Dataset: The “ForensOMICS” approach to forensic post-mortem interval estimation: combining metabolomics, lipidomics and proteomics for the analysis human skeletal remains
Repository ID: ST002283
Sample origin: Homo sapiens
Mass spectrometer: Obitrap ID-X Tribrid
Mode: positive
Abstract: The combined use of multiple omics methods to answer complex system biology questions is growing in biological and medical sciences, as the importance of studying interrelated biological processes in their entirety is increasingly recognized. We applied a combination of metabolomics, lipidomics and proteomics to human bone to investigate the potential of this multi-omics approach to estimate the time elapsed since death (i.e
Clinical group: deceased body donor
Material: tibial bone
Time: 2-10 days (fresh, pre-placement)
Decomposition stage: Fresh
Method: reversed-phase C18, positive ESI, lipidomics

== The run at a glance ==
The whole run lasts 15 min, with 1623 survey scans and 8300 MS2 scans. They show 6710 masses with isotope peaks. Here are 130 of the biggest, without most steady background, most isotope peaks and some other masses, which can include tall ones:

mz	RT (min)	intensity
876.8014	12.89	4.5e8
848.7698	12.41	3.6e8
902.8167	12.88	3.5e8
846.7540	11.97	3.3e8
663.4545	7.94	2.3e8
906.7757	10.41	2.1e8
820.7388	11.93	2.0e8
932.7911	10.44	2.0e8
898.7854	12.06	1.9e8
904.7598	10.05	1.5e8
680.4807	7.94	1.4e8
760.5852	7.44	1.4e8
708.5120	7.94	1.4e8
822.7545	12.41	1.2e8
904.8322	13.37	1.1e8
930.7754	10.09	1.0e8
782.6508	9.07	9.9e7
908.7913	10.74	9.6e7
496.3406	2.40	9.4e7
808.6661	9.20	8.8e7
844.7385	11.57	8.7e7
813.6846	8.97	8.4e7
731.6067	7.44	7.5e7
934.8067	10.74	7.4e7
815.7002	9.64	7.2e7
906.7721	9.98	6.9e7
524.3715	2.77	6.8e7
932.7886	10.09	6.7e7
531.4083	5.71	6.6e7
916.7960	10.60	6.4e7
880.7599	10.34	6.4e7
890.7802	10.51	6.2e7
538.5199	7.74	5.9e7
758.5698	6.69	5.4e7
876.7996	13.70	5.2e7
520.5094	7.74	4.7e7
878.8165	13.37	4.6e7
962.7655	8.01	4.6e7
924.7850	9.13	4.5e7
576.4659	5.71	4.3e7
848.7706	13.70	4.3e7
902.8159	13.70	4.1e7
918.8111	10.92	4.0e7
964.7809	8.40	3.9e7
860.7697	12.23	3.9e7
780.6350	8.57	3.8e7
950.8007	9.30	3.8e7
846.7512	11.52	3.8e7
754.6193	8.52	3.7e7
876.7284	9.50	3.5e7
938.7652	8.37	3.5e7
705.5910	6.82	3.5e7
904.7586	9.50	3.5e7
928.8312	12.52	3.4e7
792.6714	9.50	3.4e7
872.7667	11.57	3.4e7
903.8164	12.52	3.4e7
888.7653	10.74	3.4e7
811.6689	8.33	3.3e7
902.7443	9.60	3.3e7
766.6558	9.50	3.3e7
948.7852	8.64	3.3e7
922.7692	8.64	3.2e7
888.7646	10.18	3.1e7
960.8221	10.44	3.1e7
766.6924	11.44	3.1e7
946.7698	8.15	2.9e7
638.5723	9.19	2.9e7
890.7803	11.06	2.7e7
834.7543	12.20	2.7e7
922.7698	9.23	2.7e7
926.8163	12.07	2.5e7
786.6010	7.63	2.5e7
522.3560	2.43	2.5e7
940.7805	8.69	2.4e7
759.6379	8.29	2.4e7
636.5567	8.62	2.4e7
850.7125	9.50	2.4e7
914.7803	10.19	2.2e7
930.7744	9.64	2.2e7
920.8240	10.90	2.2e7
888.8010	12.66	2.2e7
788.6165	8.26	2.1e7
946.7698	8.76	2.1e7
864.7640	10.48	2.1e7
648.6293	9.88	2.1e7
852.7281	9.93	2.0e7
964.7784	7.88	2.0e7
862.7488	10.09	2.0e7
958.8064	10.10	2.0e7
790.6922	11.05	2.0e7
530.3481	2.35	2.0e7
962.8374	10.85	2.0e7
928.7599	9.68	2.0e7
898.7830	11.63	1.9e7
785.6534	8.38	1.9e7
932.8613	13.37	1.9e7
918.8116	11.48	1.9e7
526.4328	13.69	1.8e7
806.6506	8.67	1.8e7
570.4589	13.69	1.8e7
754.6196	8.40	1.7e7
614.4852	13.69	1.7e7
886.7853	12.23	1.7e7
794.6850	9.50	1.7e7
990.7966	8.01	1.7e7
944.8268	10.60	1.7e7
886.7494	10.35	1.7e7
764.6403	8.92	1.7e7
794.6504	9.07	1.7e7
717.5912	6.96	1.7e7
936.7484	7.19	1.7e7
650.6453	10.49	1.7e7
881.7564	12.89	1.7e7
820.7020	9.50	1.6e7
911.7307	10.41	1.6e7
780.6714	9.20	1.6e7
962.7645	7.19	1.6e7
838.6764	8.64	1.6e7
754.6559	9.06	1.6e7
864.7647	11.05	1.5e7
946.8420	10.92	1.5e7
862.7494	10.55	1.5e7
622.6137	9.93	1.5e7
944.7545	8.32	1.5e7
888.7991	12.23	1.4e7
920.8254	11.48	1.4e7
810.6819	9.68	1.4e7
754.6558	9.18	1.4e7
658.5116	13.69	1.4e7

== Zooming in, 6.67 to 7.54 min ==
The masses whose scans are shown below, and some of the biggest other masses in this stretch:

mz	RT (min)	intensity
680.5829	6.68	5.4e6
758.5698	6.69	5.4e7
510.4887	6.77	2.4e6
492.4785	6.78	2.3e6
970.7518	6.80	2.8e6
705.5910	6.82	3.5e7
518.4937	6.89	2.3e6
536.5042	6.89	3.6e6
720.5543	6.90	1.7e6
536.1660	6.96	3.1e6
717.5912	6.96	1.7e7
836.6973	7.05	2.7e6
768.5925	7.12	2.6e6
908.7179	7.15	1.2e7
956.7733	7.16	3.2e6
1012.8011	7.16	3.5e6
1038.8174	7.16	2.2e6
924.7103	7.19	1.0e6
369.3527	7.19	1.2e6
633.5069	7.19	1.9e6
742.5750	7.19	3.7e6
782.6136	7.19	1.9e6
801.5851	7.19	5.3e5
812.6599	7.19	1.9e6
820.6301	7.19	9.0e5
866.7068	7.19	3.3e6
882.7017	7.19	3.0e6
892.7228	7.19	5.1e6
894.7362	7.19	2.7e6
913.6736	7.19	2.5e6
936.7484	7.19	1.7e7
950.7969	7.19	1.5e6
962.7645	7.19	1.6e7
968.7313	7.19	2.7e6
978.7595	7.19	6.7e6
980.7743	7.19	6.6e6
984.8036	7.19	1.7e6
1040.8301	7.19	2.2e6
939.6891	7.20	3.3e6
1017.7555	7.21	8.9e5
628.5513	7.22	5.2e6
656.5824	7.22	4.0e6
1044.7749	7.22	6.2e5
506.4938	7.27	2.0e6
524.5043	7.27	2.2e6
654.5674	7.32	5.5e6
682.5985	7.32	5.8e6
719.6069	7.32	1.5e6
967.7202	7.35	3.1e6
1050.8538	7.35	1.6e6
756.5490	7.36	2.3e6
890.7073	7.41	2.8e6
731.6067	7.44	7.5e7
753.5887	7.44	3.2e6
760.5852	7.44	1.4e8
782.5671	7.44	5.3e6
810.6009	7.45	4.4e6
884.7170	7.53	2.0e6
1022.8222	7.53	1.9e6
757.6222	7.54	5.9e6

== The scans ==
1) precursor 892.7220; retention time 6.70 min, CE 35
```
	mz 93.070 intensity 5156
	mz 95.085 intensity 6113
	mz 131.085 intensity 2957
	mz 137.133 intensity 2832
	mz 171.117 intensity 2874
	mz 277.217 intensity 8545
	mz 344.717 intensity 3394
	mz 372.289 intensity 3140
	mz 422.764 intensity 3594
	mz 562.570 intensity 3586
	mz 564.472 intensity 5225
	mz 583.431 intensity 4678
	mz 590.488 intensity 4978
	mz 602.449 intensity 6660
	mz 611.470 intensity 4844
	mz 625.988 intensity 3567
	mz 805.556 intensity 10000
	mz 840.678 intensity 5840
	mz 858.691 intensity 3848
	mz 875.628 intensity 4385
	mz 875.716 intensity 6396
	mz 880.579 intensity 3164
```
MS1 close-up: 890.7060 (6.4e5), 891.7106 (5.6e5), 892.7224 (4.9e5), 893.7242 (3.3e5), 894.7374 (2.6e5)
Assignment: By mass alone: 171.117 C13H15+, 137.133 C10H17+, 131.085 C10H11+, 95.085 C7H11+, 93.070 C7H9+.

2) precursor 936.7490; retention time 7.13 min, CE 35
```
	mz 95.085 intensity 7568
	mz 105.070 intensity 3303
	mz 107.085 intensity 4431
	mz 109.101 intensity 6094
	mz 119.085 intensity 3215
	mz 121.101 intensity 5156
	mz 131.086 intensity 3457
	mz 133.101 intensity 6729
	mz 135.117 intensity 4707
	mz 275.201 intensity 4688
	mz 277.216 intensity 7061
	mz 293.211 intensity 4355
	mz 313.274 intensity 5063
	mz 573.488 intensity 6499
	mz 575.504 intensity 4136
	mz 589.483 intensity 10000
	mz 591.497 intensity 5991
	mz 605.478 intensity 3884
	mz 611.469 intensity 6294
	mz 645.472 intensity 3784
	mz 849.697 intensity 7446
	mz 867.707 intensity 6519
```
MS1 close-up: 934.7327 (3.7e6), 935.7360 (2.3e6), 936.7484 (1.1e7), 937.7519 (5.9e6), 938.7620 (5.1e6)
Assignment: Tentative composition C55H102NO10+. (p = 0.65).
Assigned peaks:
  605.478: C37H65O6+
  591.497: C37H67O5+
  589.483: C37H65O5+
  575.504: C37H67O4+
  573.488: C37H65O4+
  313.274: C19H37O3+
  293.211: C18H29O3+
  277.216: C18H29O2+
  275.201: C18H27O2+
  135.117: C10H15+
  131.086: C10H11+
  119.085: C9H11+
  109.101: C8H13+
  107.085: C8H11+
  105.070: C8H9+
  95.085: C7H11+

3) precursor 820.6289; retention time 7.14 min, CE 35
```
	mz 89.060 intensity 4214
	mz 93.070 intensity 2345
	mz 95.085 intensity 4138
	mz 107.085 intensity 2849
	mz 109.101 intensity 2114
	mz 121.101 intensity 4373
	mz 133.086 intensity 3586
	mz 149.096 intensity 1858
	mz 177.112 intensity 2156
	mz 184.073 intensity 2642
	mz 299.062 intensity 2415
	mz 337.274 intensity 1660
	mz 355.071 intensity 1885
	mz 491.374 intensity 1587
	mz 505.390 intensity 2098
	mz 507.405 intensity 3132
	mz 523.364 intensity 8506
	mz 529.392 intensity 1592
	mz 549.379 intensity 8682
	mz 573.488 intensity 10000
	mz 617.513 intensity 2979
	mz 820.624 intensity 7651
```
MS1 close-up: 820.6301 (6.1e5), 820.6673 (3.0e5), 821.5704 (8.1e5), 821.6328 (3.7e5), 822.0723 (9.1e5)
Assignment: By mass alone: 149.096 C10H13O+, 109.101 C8H13+, 107.085 C8H11+, 95.085 C7H11+, 93.070 C7H9+, 89.060 C4H9O2+. Possible markers: 89.060 (polyethylene glycol unit). The spectrum may be mixed.

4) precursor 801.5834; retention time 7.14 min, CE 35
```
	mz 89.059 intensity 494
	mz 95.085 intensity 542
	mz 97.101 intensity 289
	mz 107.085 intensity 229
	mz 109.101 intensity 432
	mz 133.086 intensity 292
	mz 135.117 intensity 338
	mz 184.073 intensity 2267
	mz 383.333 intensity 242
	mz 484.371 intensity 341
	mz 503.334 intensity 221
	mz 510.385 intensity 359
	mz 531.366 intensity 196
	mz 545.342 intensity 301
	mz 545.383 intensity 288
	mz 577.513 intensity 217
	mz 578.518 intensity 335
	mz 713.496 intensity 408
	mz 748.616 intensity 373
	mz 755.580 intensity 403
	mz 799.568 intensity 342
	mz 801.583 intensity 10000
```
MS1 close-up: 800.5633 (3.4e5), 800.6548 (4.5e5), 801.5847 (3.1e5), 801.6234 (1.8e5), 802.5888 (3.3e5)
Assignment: Losses from the precursor: CH2O2 to 755.580. By mass alone: 135.117 C10H15+, 109.101 C8H13+, 107.085 C8H11+, 97.101 C7H13+, 95.085 C7H11+, 89.059 C4H9O2+. Possible markers: 89.059 (polyethylene glycol unit).

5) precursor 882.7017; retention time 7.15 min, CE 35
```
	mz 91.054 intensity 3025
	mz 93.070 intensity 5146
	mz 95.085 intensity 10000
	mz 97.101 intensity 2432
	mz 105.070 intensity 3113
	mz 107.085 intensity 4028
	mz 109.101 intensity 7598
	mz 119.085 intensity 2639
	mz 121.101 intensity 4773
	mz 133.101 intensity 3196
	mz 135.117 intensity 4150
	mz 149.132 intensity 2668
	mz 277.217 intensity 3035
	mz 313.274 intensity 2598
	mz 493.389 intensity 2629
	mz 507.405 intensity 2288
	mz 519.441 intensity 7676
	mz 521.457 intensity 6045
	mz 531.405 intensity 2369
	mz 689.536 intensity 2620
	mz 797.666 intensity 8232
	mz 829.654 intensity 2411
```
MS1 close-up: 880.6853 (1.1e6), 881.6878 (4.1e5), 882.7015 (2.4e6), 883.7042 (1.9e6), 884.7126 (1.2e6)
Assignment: By mass alone: 149.132 C11H17+, 135.117 C10H15+, 119.085 C9H11+, 109.101 C8H13+, 107.085 C8H11+, 105.070 C8H9+, 97.101 C7H13+, 95.085 C7H11+, 93.070 C7H9+, 91.054 C7H7+. Possible markers: 91.054 (benzyl or tropylium).

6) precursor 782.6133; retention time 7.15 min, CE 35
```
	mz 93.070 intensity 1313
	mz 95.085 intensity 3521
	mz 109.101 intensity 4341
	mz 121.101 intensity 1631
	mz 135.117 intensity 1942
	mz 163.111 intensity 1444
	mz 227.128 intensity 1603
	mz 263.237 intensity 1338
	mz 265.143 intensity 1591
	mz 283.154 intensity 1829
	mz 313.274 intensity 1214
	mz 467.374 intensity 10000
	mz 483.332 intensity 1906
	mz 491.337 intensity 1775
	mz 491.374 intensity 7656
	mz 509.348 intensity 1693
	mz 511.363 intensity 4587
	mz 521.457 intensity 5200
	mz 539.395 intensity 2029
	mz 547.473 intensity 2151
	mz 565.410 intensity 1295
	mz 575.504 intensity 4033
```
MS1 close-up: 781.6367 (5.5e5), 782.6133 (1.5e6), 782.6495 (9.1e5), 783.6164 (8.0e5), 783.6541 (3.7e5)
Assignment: Tentative composition C45H84NO9+. (p = 0.69).
Assigned peaks:
  575.504: C37H67O4+
  565.410: C33H57O7+
  547.473: C35H63O4+
  539.395: C31H55O7+
  521.457: C33H61O4+
  511.363: C29H51O7+
  509.348: C29H49O7+
  491.374: C30H51O5+
  483.332: C27H47O7+
  467.374: C28H51O5+
  313.274: C19H37O3+
  283.154: C15H23O5+
  265.143: C15H21O4+
  263.237: C18H31O+
  227.128: C12H19O4+
  163.111: C11H15O+
  135.117: C10H15+
  109.101: C8H13+
  95.085: C7H11+
  93.070: C7H9+

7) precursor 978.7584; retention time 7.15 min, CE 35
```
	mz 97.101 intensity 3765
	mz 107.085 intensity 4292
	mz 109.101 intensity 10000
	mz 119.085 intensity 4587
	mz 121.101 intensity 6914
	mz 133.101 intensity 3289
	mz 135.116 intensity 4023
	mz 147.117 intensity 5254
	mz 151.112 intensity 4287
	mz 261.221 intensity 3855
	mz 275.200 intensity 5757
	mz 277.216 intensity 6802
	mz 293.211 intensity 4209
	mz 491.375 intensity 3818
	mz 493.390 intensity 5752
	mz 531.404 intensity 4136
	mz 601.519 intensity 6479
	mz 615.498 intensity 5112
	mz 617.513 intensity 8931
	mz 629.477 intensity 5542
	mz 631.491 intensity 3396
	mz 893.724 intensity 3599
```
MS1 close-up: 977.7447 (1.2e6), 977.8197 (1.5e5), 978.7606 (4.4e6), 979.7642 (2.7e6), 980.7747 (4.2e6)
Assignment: By mass alone: 151.112 C10H15O+, 147.117 C11H15+, 135.116 C10H15+, 119.085 C9H11+, 109.101 C8H13+, 107.085 C8H11+, 97.101 C7H13+.

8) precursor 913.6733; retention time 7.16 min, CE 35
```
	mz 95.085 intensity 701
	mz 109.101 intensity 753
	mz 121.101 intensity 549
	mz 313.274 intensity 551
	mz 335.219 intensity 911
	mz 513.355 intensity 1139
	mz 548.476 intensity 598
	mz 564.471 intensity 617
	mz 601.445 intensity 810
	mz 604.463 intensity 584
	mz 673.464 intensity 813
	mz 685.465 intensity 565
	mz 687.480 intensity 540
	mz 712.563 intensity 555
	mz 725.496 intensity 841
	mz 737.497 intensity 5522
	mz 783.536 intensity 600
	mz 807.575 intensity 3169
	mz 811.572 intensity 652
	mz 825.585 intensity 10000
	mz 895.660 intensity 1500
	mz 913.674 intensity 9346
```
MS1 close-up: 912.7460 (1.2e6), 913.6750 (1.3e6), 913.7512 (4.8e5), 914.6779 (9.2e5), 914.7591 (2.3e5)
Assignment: Losses from the precursor: H2O to 895.660. By mass alone: 109.101 C8H13+, 95.085 C7H11+.

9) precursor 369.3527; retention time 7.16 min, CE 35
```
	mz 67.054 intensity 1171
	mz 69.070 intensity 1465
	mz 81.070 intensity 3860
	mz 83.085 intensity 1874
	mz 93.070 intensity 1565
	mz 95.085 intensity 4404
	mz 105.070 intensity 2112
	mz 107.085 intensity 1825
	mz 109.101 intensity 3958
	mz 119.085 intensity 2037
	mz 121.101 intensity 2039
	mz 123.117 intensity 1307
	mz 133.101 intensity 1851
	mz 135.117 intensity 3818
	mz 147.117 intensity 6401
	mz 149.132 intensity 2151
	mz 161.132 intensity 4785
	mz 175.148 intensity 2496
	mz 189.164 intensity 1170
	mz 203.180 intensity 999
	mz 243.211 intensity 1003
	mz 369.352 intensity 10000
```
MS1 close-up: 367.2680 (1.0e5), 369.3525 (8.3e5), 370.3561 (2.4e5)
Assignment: The ion is C27H45+. (p = 1.00). Likely class: Steroids and steroid derivatives.
Assigned peaks:
  369.352: C27H45+ (precursor)
  243.211: C18H27+
  203.180: C15H23+
  189.164: C14H21+
  175.148: C13H19+
  161.132: C12H17+
  149.132: C11H17+
  147.117: C11H15+
  135.117: C10H15+
  123.117: C9H15+
  119.085: C9H11+
  109.101: C8H13+
  107.085: C8H11+
  105.070: C8H9+
  95.085: C7H11+
  93.070: C7H9+
  83.085: C6H11+
  81.070: C6H9+
  69.070: C5H9+
  67.054: C5H7+

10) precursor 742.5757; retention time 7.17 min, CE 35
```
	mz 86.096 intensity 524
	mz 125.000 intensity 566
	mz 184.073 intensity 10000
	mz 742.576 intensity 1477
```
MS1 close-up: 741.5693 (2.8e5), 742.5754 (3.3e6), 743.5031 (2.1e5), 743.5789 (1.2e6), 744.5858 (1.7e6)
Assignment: Probably PC O-34:3, C42H80NO7P, as [M+H]+. (p = 0.86).
Assigned peaks:
  742.576: C42H81NO7P+ (precursor)
  184.073: C5H15NO4P+
  125.000: C2H6O4P+
  86.096: C5H12N+

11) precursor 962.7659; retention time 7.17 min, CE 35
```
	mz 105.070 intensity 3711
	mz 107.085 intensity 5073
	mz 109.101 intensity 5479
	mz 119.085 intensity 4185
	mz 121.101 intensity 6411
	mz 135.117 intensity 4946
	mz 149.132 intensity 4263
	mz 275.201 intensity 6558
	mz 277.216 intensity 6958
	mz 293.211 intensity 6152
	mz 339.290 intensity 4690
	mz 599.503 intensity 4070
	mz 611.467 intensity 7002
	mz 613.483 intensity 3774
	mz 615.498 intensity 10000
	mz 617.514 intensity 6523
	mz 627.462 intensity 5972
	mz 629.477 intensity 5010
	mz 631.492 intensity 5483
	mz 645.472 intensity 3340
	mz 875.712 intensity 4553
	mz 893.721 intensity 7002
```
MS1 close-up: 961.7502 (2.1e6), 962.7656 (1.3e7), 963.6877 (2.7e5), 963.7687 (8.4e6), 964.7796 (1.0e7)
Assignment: By mass alone: 149.132 C11H17+, 135.117 C10H15+, 119.085 C9H11+, 109.101 C8H13+, 107.085 C8H11+, 105.070 C8H9+.

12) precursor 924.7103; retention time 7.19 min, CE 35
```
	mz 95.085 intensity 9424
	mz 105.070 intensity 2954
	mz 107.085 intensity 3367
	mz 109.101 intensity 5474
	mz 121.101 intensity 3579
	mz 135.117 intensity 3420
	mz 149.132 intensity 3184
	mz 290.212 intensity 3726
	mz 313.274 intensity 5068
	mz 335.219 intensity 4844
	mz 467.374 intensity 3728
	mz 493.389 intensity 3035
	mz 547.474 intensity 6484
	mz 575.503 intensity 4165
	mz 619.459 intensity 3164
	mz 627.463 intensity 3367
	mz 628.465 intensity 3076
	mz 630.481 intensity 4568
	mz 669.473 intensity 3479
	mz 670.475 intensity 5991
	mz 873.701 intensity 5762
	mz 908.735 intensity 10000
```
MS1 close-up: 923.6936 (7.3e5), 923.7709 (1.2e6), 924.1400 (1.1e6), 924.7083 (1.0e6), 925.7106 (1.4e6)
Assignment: By mass alone: 149.132 C11H17+, 135.117 C10H15+, 109.101 C8H13+, 107.085 C8H11+, 105.070 C8H9+, 95.085 C7H11+. The spectrum may be mixed.

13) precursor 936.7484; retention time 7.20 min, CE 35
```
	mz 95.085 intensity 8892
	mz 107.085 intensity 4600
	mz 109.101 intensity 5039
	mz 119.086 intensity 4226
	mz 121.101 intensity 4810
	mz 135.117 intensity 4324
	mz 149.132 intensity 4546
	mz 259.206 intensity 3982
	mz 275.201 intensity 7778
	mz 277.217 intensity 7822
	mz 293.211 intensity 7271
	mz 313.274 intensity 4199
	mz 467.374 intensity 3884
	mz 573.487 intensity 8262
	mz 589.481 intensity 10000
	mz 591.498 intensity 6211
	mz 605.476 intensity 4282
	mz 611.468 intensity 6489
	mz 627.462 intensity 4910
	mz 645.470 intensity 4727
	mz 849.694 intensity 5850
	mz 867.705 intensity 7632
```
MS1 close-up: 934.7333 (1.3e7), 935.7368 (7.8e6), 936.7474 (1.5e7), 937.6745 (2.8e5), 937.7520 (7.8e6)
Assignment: Tentative composition C55H102NO10+. (p = 0.65).
Assigned peaks:
  605.476: C37H65O6+
  591.498: C37H67O5+
  589.481: C37H65O5+
  573.487: C37H65O4+
  467.374: C28H51O5+
  313.274: C19H37O3+
  293.211: C18H29O3+
  277.217: C18H29O2+
  275.201: C18H27O2+
  259.206: C18H27O+
  149.132: C11H17+
  135.117: C10H15+
  119.086: C9H11+
  109.101: C8H13+
  107.085: C8H11+
  95.085: C7H11+

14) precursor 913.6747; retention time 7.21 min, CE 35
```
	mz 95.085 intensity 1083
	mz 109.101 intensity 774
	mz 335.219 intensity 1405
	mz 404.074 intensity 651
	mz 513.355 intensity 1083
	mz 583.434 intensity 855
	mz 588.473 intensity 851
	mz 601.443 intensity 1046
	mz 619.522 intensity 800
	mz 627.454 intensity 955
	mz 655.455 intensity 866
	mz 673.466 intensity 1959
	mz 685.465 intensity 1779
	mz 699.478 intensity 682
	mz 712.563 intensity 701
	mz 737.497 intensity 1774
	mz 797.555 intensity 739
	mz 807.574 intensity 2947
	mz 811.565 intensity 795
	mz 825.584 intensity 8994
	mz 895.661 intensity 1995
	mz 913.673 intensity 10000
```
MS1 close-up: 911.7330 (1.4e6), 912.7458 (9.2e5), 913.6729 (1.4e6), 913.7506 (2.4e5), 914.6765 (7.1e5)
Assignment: Losses from the precursor: H2O to 895.661. By mass alone: 109.101 C8H13+, 95.085 C7H11+.

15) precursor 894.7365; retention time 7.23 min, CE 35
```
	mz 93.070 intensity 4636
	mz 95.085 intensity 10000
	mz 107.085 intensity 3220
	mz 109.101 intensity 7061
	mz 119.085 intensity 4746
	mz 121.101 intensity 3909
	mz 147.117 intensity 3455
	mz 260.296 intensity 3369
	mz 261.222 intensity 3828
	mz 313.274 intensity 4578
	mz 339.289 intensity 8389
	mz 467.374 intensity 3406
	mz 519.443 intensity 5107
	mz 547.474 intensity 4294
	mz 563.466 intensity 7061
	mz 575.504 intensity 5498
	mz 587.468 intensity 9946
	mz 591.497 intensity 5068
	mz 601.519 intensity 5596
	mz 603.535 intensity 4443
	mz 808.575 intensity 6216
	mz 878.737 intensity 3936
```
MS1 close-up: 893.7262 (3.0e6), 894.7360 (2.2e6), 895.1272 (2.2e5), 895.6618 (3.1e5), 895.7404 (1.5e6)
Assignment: By mass alone: 147.117 C11H15+, 119.085 C9H11+, 109.101 C8H13+, 107.085 C8H11+, 95.085 C7H11+, 93.070 C7H9+.

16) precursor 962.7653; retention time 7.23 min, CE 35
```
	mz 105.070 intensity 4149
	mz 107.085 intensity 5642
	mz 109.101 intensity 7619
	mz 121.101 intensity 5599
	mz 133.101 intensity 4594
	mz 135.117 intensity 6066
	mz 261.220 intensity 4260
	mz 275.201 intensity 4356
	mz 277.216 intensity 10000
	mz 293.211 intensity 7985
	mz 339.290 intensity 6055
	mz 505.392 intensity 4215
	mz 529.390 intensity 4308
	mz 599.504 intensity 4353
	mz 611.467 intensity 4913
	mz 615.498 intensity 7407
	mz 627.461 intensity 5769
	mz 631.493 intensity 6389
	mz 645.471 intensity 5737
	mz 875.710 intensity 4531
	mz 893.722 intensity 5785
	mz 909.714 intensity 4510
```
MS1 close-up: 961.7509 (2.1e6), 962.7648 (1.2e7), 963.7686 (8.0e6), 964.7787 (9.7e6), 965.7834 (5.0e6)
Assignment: By mass alone: 135.117 C10H15+, 109.101 C8H13+, 107.085 C8H11+, 105.070 C8H9+.

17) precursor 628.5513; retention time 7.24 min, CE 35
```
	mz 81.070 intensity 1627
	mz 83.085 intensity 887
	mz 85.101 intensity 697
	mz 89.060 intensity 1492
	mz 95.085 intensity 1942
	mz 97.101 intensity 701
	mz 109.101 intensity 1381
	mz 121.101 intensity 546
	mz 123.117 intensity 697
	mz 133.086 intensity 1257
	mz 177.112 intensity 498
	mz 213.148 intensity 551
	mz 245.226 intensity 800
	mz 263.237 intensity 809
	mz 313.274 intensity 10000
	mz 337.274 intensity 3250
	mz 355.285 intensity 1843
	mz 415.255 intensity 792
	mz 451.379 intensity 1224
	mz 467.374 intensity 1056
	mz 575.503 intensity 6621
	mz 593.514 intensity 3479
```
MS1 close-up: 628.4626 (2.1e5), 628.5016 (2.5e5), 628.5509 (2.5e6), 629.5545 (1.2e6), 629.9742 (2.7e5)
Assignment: C37H74NO6+; most likely C37H70O6 as [M+NH4]+. No structure assigned. (p = 0.99).
Assigned peaks:
  593.514: C37H69O5+
  575.503: C37H67O4+
  355.285: C21H39O4+
  337.274: C21H37O3+
  313.274: C19H37O3+
  263.237: C18H31O+
  245.226: C18H29+
  213.148: C12H21O3+
  123.117: C9H15+
  109.101: C8H13+
  97.101: C7H13+
  95.085: C7H11+
  85.101: C6H13+
  83.085: C6H11+
  81.070: C6H9+

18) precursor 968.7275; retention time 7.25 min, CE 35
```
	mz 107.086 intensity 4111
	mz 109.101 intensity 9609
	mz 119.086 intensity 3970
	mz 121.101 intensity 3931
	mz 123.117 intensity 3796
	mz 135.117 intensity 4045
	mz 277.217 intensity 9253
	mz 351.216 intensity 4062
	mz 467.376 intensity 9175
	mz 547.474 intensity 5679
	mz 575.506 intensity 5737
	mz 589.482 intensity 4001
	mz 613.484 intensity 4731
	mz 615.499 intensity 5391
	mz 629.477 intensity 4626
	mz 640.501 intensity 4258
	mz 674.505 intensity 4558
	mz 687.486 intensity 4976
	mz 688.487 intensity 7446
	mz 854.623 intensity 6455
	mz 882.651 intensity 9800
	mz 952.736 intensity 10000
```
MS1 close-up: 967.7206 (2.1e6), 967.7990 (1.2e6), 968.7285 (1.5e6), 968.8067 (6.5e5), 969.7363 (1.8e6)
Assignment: By mass alone: 135.117 C10H15+, 123.117 C9H15+, 119.086 C9H11+, 109.101 C8H13+, 107.086 C8H11+.

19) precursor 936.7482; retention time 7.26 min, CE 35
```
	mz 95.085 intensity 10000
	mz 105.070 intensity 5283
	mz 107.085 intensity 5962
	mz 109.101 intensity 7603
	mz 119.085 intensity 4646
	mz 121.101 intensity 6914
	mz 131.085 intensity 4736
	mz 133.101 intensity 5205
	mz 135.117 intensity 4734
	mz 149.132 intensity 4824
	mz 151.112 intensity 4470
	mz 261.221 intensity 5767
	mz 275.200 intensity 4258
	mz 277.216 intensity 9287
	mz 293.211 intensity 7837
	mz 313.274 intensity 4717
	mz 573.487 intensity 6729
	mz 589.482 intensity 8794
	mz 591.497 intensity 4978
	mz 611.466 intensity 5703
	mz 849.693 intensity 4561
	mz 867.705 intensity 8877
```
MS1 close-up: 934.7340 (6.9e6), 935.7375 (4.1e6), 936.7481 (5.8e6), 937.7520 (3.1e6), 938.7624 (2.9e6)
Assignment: Tentative composition C55H102NO10+. (p = 0.65).
Assigned peaks:
  591.497: C37H67O5+
  589.482: C37H65O5+
  573.487: C37H65O4+
  313.274: C19H37O3+
  293.211: C18H29O3+
  277.216: C18H29O2+
  275.200: C18H27O2+
  261.221: C18H29O+
  151.112: C10H15O+
  149.132: C11H17+
  135.117: C10H15+
  131.085: C10H11+
  119.085: C9H11+
  109.101: C8H13+
  107.085: C8H11+
  105.070: C8H9+
  95.085: C7H11+

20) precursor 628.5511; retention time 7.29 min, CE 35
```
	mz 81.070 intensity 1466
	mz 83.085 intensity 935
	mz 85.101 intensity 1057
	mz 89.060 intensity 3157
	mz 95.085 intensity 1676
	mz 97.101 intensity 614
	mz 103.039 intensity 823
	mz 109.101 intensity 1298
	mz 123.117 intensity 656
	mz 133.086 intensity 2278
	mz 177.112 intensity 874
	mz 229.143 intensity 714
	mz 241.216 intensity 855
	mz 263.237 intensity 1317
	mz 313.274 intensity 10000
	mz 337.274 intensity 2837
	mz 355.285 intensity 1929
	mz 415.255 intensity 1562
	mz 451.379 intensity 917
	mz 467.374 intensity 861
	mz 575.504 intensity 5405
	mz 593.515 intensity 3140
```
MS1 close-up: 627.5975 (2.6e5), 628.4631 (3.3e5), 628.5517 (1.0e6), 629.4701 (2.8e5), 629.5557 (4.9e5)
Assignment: Tentative composition C37H74NO6+.
Assigned peaks:
  593.515: C37H69O5+
  575.504: C37H67O4+
  355.285: C21H39O4+
  337.274: C21H37O3+
  313.274: C19H37O3+
  263.237: C18H31O+
  241.216: C15H29O2+
  229.143: C12H21O4+
  123.117: C9H15+
  109.101: C8H13+
  103.039: C4H7O3+
  97.101: C7H13+
  95.085: C7H11+
  85.101: C6H13+
  83.085: C6H11+
  81.070: C6H9+

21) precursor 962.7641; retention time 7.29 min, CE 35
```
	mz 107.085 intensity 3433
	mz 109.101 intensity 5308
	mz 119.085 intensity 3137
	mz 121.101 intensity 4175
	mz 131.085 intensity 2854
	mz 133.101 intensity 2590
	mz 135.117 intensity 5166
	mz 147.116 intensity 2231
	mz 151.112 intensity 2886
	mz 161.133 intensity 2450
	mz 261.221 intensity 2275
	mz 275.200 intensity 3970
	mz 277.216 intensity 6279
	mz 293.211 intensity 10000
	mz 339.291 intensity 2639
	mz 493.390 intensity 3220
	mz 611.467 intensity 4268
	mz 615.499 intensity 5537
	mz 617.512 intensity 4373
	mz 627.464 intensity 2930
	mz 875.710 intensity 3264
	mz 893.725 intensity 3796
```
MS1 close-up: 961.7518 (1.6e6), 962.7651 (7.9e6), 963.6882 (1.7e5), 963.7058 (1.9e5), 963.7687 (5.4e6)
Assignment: By mass alone: 161.133 C12H17+, 147.116 C11H15+, 135.117 C10H15+, 131.085 C10H11+, 119.085 C9H11+, 109.101 C8H13+, 107.085 C8H11+.

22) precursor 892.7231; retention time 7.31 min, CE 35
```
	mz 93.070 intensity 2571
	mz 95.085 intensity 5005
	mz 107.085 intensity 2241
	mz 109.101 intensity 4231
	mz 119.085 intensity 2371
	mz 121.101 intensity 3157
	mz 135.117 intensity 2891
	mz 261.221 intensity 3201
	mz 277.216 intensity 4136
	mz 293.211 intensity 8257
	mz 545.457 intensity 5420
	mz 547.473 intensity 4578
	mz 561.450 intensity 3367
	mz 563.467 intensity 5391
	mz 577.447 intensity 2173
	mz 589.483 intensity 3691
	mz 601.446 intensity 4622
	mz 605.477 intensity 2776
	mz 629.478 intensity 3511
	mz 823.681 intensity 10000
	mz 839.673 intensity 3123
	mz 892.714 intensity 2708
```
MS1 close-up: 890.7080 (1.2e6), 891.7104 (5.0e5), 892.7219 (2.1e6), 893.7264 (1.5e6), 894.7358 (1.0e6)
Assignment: By mass alone: 135.117 C10H15+, 119.085 C9H11+, 109.101 C8H13+, 107.085 C8H11+, 95.085 C7H11+, 93.070 C7H9+.

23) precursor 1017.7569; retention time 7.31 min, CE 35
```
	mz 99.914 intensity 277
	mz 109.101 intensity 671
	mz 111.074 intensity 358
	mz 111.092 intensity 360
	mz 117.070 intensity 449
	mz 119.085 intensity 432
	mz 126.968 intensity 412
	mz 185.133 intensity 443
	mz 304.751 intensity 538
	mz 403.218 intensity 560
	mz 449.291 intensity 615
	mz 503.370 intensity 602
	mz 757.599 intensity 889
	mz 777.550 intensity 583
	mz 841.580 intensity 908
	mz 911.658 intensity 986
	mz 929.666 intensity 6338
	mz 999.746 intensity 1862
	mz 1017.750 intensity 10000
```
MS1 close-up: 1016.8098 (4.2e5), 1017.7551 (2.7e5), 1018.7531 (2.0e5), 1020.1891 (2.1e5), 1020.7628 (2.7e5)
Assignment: Losses from the precursor: H2O to 999.746. By mass alone: 119.085 C9H11+, 117.070 C9H9+, 111.092 C6H11N2+, 109.101 C8H13+.

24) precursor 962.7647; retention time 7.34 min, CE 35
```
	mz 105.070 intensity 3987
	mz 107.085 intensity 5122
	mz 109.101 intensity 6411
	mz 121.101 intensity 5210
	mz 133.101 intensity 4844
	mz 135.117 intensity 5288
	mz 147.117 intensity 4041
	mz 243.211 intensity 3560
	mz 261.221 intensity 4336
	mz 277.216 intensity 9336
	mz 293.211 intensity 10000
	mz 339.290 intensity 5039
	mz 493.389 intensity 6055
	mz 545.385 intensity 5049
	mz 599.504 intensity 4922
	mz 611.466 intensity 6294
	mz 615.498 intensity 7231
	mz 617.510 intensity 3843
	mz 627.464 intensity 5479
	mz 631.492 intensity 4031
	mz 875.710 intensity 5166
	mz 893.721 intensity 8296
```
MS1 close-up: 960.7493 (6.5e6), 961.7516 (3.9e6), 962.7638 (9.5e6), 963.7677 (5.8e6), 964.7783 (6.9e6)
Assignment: By mass alone: 147.117 C11H15+, 135.117 C10H15+, 109.101 C8H13+, 107.085 C8H11+, 105.070 C8H9+.

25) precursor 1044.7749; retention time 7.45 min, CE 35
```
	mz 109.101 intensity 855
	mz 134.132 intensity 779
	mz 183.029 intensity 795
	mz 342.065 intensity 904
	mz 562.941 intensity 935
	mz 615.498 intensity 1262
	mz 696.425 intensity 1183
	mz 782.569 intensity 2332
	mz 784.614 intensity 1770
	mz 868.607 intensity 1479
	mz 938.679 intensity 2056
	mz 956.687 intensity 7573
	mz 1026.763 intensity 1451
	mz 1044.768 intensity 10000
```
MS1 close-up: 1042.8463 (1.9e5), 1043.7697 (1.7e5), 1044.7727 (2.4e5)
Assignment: Losses from the precursor: H2O to 1026.763. By mass alone: 109.101 C8H13+.

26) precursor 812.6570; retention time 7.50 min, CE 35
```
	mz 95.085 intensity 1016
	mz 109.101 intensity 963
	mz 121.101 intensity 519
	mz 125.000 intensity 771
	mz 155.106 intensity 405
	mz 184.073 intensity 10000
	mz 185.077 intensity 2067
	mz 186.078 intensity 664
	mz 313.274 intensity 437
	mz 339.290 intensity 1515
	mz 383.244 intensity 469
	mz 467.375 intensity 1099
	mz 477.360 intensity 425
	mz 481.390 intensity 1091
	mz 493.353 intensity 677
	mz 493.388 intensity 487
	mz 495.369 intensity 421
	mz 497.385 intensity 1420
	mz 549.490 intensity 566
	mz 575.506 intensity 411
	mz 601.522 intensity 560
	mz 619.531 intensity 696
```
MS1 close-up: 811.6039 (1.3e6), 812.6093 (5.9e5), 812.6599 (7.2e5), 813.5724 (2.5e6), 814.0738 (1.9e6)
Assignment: The ion is best explained as C47H91NO7P+.
Assigned peaks:
  601.522: C39H69O4+
  575.506: C37H67O4+
  549.490: C35H65O4+
  339.290: C21H39O3+
  313.274: C19H37O3+
  184.073: C5H15NO4P+
  155.106: C9H15O2+
  125.000: C2H6O4P+
  109.101: C8H13+
  95.085: C7H11+

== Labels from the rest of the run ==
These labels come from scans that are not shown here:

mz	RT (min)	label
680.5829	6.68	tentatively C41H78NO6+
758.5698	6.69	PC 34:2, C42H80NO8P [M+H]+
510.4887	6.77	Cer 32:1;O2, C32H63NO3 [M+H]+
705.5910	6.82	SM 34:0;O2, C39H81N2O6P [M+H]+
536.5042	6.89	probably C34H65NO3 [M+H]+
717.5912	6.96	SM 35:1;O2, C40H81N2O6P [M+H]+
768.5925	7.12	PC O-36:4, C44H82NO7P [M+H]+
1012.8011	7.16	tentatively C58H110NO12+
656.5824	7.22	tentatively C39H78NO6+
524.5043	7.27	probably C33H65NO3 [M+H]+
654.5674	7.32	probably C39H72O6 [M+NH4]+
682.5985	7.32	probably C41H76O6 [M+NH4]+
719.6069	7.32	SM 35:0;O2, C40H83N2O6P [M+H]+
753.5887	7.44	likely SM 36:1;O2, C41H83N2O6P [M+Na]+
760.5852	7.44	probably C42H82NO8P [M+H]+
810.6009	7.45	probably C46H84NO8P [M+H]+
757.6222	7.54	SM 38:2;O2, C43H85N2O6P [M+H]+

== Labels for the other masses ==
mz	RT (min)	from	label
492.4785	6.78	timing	probably [M+H-H2O]+ of the molecule that gives 510.4887 (Cer 32:1;O2)
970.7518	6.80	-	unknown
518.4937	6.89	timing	probably [M+H-H2O]+ of the molecule that gives 536.5042 (C34H65NO3)
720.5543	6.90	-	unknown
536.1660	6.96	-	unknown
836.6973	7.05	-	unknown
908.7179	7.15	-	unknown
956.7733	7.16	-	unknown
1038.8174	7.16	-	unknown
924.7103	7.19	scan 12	unknown
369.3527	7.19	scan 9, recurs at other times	C27H45+ (perhaps background, or a peak's tail)
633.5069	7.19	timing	probably [M+Na]+ of the molecule that gives 628.5513 (C37H70O6)
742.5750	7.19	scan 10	likely PC O-34:3, C42H80NO7P [M+H]+
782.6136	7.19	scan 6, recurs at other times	tentatively C45H84NO9+ (perhaps background, or a peak's tail)
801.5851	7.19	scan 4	unknown
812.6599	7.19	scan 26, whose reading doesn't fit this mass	unknown
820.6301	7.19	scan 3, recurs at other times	unknown (perhaps background, or a peak's tail)
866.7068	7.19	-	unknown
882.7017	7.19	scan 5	unknown
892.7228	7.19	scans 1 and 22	unknown
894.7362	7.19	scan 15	unknown
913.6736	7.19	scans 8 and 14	unknown
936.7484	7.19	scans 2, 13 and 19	tentatively C55H102NO10+
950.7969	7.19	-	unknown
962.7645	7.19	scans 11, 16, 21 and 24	unknown
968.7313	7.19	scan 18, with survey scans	probably an isotope peak of 967.7202
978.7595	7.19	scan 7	unknown
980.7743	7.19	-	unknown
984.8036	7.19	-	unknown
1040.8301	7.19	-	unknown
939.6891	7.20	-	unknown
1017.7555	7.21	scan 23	unknown
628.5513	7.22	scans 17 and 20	probably C37H70O6 [M+NH4]+
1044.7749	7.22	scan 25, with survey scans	probably an isotope peak of 1043.7714
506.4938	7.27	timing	probably [M+H-H2O]+ of the molecule that gives 524.5043 (C33H65NO3)
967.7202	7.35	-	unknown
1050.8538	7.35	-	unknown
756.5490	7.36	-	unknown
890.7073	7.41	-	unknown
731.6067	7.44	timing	probably [M+H]+ of the molecule that gives 753.5887 (likely SM 36:1;O2)
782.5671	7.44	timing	probably [M+Na]+ of the molecule that gives 760.5852 (C42H82NO8P)
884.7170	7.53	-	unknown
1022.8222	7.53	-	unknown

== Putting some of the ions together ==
- At 6.77 min, 2 masses probably come from one molecule, Cer 32:1;O2 (C32H63NO3): 510.4887 [M+H]+ and 492.4785 [M+H-H2O]+.
- At 6.89 min, 2 masses probably come from one molecule, C34H65NO3: 536.5042 [M+H]+ and 518.4937 [M+H-H2O]+.
- At 7.22 min, 2 masses probably come from one molecule, C37H70O6: 628.5513 [M+NH4]+ and 633.5069 [M+Na]+.
- At 7.27 min, 2 masses probably come from one molecule, C33H65NO3: 524.5043 [M+H]+ and 506.4938 [M+H-H2O]+.
- At 7.44 min, 2 masses probably come from one molecule, likely SM 36:1;O2 (C41H83N2O6P): 753.5887 [M+Na]+ and 731.6067 [M+H]+.
- At 7.44 min, 2 masses probably come from one molecule, C42H82NO8P: 760.5852 [M+H]+ and 782.5671 [M+Na]+.